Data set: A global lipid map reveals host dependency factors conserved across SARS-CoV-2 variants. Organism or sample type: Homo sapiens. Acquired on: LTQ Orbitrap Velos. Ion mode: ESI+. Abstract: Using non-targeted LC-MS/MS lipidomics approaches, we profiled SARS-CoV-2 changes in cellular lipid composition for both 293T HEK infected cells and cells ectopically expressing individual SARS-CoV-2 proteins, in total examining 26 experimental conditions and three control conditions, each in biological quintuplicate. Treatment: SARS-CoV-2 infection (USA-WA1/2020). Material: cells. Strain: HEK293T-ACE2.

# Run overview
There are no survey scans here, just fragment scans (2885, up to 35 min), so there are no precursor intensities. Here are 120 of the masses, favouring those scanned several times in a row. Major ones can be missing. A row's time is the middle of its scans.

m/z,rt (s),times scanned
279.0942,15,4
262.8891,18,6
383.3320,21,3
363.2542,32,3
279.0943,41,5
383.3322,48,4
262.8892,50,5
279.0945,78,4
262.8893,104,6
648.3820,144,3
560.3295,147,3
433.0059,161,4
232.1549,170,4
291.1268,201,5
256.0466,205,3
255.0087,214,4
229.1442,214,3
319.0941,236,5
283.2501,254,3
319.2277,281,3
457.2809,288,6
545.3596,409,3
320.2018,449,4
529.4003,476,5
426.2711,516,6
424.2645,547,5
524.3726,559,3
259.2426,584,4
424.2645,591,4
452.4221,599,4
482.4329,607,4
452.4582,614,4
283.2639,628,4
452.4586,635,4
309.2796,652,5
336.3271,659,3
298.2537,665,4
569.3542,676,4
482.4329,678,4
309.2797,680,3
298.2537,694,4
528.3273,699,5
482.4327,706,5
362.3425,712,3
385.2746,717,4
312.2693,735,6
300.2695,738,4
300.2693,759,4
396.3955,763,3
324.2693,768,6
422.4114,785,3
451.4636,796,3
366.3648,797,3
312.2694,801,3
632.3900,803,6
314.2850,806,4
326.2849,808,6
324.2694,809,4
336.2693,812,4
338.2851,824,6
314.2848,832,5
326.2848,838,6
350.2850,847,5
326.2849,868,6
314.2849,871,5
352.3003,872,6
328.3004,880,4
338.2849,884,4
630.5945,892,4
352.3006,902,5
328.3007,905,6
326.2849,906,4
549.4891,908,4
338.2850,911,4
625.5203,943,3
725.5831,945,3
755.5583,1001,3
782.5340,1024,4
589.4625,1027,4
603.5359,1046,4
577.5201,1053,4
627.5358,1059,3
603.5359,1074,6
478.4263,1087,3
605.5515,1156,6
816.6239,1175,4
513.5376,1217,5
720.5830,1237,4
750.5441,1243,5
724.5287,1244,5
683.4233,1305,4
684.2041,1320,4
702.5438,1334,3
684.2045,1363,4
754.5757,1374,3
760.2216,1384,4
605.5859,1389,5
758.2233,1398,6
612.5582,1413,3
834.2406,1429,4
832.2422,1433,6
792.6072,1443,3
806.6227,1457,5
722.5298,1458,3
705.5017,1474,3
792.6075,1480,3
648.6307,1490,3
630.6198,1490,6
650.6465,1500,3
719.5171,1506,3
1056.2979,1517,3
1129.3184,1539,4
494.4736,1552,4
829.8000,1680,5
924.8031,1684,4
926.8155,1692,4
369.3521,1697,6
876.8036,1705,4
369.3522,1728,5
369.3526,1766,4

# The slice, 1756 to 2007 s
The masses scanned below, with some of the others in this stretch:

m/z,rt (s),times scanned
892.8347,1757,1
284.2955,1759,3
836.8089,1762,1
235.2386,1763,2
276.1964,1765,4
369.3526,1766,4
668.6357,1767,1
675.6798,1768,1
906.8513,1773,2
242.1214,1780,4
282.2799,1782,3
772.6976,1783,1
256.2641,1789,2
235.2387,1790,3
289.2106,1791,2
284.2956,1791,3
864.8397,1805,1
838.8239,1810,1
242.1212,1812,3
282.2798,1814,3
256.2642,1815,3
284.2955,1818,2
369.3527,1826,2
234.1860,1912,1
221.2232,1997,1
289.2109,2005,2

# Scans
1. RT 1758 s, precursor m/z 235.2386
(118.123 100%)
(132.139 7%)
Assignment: Tentative composition C12H31N2O2+.
Annotated peaks:
  118.123 C6H16NO+
  132.139 C7H18NO+

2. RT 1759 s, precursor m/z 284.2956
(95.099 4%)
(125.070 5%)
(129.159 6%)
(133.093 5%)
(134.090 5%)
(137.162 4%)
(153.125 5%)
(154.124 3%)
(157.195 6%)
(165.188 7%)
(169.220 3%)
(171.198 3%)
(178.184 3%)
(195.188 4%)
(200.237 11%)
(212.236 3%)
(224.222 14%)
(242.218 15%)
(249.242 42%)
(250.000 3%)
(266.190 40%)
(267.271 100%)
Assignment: Tentative composition C18H38NO+.

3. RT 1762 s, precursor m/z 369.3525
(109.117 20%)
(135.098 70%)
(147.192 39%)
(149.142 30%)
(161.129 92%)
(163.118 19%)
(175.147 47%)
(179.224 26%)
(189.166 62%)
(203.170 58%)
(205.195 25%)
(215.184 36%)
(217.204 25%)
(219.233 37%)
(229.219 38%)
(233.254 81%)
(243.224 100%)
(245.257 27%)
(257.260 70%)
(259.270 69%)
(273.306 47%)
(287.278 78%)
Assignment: The ion is C27H45+. This scan alone may not settle the call. Much of the strong signal is not assigned to this ion.

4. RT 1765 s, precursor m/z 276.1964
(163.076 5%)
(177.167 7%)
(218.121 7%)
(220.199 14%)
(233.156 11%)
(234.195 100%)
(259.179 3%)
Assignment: The ion is C17H26NO2+. This scan alone may not settle the call. Much of the strong signal is not assigned to this ion.

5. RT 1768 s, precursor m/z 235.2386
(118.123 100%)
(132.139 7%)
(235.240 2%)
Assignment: Tentative composition C12H31N2O2+.
Annotated peaks:
  118.123 C6H16NO+
  132.139 C7H18NO+
  235.240 C12H31N2O2+ (precursor)

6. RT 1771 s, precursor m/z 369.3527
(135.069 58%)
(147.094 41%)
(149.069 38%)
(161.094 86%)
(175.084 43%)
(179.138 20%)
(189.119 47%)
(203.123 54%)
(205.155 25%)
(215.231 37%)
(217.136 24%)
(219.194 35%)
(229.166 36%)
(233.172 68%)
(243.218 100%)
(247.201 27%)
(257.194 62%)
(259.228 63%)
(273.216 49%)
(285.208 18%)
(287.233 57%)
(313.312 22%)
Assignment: The ion is C27H45+. This scan alone may not settle the call. Much of the strong signal is not assigned to this ion.

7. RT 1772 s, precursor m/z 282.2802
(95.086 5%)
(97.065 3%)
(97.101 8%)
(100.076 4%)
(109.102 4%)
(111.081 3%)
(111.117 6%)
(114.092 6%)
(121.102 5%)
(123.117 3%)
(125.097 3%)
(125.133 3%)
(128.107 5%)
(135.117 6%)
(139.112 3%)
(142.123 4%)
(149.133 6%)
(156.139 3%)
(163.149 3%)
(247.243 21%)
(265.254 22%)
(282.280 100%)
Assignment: Tentatively the lipid FA 18:1 amide (C18H35NO, [M+H]+).
Annotated peaks:
  95.086 C7H11+
  97.065 C6H9O+
  97.101 C7H13+
  100.076 C5H10NO+
  109.102 C8H13+
  111.081 C7H11O+
  111.117 C8H15+
  114.092 C6H12NO+
  121.102 C9H13+
  123.117 C9H15+
  125.097 C8H13O+
  125.133 C9H17+
  128.107 C7H14NO+
  135.117 C10H15+
  139.112 C9H15O+
  142.123 C8H16NO+
  149.133 C11H17+
  156.139 C9H18NO+
  247.243 C18H31+ (H2O + NH3 lost)
  265.254 C18H33O+ (NH3 lost)
  282.280 C18H36NO+ (precursor)

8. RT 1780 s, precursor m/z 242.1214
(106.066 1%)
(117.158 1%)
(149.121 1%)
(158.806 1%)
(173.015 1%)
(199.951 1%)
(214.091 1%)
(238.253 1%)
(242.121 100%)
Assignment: Tentative composition C12H20NO2S+.

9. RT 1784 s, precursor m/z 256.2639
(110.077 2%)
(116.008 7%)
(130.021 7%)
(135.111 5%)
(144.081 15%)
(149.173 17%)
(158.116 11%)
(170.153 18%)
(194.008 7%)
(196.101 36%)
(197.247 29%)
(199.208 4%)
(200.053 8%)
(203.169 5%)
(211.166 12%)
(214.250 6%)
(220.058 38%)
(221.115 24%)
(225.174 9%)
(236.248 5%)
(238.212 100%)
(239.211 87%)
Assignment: Tentative composition C16H34NO+. This scan alone may not settle the call. Much of the strong signal is not assigned to this ion.

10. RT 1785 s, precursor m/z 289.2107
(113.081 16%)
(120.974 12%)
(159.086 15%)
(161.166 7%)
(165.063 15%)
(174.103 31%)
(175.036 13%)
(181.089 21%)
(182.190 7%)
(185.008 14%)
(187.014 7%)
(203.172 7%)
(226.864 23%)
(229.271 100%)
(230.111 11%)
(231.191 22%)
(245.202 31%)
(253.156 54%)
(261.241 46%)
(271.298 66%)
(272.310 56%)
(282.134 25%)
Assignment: By mass alone: 161.166 C8H21N2O+.

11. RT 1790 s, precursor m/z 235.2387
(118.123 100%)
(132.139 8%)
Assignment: Tentative composition C12H31N2O2+.
Annotated peaks:
  118.123 C6H16NO+
  132.139 C7H18NO+

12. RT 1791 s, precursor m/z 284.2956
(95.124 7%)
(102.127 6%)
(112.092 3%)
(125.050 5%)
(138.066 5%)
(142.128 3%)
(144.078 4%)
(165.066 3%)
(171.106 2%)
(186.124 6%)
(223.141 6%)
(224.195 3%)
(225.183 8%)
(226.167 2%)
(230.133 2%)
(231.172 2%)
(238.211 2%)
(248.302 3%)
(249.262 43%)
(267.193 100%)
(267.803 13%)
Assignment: Tentative composition C18H38NO+. Much of the strong signal is not assigned to this ion.

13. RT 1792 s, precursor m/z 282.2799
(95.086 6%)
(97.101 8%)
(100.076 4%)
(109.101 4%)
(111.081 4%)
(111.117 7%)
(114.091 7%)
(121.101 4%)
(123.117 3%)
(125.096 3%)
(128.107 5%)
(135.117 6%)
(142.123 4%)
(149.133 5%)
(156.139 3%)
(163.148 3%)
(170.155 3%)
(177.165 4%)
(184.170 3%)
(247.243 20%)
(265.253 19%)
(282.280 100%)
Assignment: Tentatively the lipid FA 18:1 amide (C18H35NO, [M+H]+).
Annotated peaks:
  95.086 C7H11+
  97.101 C7H13+
  100.076 C5H10NO+
  109.101 C8H13+
  111.081 C7H11O+
  111.117 C8H15+
  114.091 C6H12NO+
  121.101 C9H13+
  123.117 C9H15+
  125.096 C8H13O+
  128.107 C7H14NO+
  135.117 C10H15+
  142.123 C8H16NO+
  149.133 C11H17+
  156.139 C9H18NO+
  170.155 C10H20NO+
  184.170 C11H22NO+ (C7H14 lost)
  247.243 C18H31+ (H2O + NH3 lost)
  265.253 C18H33O+ (NH3 lost)
  282.280 C18H36NO+ (precursor)

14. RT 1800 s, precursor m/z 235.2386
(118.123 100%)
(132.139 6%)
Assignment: Tentative composition C12H31N2O2+.
Annotated peaks:
  118.123 C6H16NO+
  132.139 C7H18NO+

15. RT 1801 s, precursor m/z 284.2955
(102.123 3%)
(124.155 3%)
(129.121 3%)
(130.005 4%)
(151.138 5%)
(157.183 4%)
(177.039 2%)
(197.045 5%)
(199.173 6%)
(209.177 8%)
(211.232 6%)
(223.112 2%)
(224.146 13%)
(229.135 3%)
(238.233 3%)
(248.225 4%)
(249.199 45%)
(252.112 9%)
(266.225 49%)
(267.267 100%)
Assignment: The ion is C18H38NO+. Much of the strong signal is not assigned to this ion.

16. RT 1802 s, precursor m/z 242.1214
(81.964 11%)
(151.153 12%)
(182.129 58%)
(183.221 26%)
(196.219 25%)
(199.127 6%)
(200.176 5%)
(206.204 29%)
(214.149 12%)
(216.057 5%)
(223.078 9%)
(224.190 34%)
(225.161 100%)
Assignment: Tentative composition C12H20NO2S+. This scan alone may not settle the call. Much of the strong signal is not assigned to this ion.

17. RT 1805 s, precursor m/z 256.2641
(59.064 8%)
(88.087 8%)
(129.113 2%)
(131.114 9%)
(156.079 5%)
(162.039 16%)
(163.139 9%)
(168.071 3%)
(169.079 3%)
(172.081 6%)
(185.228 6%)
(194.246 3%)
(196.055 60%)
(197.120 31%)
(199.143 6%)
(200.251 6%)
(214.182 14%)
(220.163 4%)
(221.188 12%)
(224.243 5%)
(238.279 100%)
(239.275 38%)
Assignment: Tentative composition C16H34NO+. This scan alone may not settle the call. Much of the strong signal is not assigned to this ion.

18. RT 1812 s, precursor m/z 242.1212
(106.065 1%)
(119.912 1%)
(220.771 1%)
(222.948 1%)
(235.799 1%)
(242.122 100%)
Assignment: Tentative composition C12H20NO2S+. This scan alone may not settle the call.

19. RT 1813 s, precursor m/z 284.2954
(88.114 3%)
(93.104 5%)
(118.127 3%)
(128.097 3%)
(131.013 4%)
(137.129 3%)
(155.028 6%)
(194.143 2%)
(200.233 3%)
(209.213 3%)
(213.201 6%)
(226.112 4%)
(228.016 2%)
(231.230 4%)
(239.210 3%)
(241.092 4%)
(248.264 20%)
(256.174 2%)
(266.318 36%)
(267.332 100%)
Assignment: Tentative composition C18H38NO+. Much of the strong signal is not assigned to this ion.

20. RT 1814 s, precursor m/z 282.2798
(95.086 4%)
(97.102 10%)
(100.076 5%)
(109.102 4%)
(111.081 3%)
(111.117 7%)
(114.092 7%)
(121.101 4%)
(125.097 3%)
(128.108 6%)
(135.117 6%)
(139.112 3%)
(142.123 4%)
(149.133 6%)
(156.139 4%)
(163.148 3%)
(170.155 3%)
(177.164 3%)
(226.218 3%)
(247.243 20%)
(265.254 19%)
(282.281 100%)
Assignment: Tentatively the lipid FA 18:1 amide (C18H35NO, [M+H]+).
Annotated peaks:
  95.086 C7H11+
  97.102 C7H13+
  100.076 C5H10NO+
  109.102 C8H13+
  111.081 C7H11O+
  111.117 C8H15+
  114.092 C6H12NO+
  121.101 C9H13+
  125.097 C8H13O+
  128.108 C7H14NO+
  135.117 C10H15+
  139.112 C9H15O+
  142.123 C8H16NO+
  149.133 C11H17+
  156.139 C9H18NO+
  170.155 C10H20NO+
  226.218 C14H28NO+ (C4H8 lost)
  247.243 C18H31+ (H2O + NH3 lost)
  265.254 C18H33O+ (NH3 lost)
  282.281 C18H36NO+ (precursor)

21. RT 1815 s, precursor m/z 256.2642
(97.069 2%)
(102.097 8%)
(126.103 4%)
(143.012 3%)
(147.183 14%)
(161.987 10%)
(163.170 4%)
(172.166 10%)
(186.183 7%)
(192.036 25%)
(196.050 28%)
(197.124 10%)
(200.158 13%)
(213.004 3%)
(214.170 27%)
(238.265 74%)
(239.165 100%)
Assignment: Tentative composition C16H34NO+. This scan alone may not settle the call. Much of the strong signal is not assigned to this ion.

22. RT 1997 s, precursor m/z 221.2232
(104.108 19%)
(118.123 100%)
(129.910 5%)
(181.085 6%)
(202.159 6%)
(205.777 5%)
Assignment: By mass alone: 118.123 C6H16NO+, 104.108 C5H14NO+.

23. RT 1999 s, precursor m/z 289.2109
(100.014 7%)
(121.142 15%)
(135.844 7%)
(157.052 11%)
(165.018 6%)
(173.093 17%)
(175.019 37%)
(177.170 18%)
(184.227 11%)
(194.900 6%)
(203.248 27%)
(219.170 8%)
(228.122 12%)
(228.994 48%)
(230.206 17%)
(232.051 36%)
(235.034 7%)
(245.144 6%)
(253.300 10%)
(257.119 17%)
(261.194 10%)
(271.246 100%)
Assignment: By mass alone: 173.093 C7H13N2O3+.

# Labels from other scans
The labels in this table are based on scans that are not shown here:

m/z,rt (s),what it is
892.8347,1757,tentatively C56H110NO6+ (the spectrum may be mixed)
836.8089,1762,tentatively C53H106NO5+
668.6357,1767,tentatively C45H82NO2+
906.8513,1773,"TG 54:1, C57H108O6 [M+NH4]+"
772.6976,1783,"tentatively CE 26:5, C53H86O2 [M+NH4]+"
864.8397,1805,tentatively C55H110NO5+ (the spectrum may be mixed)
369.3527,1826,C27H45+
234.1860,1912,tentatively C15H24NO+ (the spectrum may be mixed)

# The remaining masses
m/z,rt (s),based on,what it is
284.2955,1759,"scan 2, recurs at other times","tentatively C18H38NO+ (perhaps background, or a peak's tail)"
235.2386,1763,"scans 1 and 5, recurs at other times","tentatively C12H31N2O2+ (perhaps background, or a peak's tail)"
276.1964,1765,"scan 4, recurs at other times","probably C17H26NO2+ (the spectrum may be mixed) (perhaps background, or a peak's tail)"
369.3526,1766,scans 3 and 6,probably C27H45+ (the spectrum may be mixed)
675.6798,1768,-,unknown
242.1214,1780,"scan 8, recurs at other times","tentatively C12H20NO2S+ (perhaps background, or a peak's tail)"
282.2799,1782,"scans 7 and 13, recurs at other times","tentatively FA 18:1 amide, C18H35NO [M+H]+, usually a lab contaminant (perhaps background, or a peak's tail)"
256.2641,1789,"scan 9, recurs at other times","tentatively C16H34NO+ (the spectrum may be mixed) (perhaps background, or a peak's tail)"
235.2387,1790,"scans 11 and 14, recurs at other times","tentatively C12H31N2O2+ (perhaps background, or a peak's tail)"
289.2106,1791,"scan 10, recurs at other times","unknown (perhaps background, or a peak's tail)"
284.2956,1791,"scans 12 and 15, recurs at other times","tentatively C18H38NO+ (the spectrum may be mixed) (perhaps background, or a peak's tail)"
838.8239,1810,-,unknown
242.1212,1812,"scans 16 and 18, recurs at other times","tentatively C12H20NO2S+ (the spectrum may be mixed) (perhaps background, or a peak's tail)"
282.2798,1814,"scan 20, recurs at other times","tentatively FA 18:1 amide, C18H35NO [M+H]+, usually a lab contaminant (perhaps background, or a peak's tail)"
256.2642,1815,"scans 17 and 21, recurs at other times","tentatively C16H34NO+ (the spectrum may be mixed) (perhaps background, or a peak's tail)"
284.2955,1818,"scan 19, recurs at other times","tentatively C18H38NO+ (the spectrum may be mixed) (perhaps background, or a peak's tail)"
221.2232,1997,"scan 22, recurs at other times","unknown (perhaps background, or a peak's tail)"
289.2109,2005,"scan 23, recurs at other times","unknown (perhaps background, or a peak's tail)"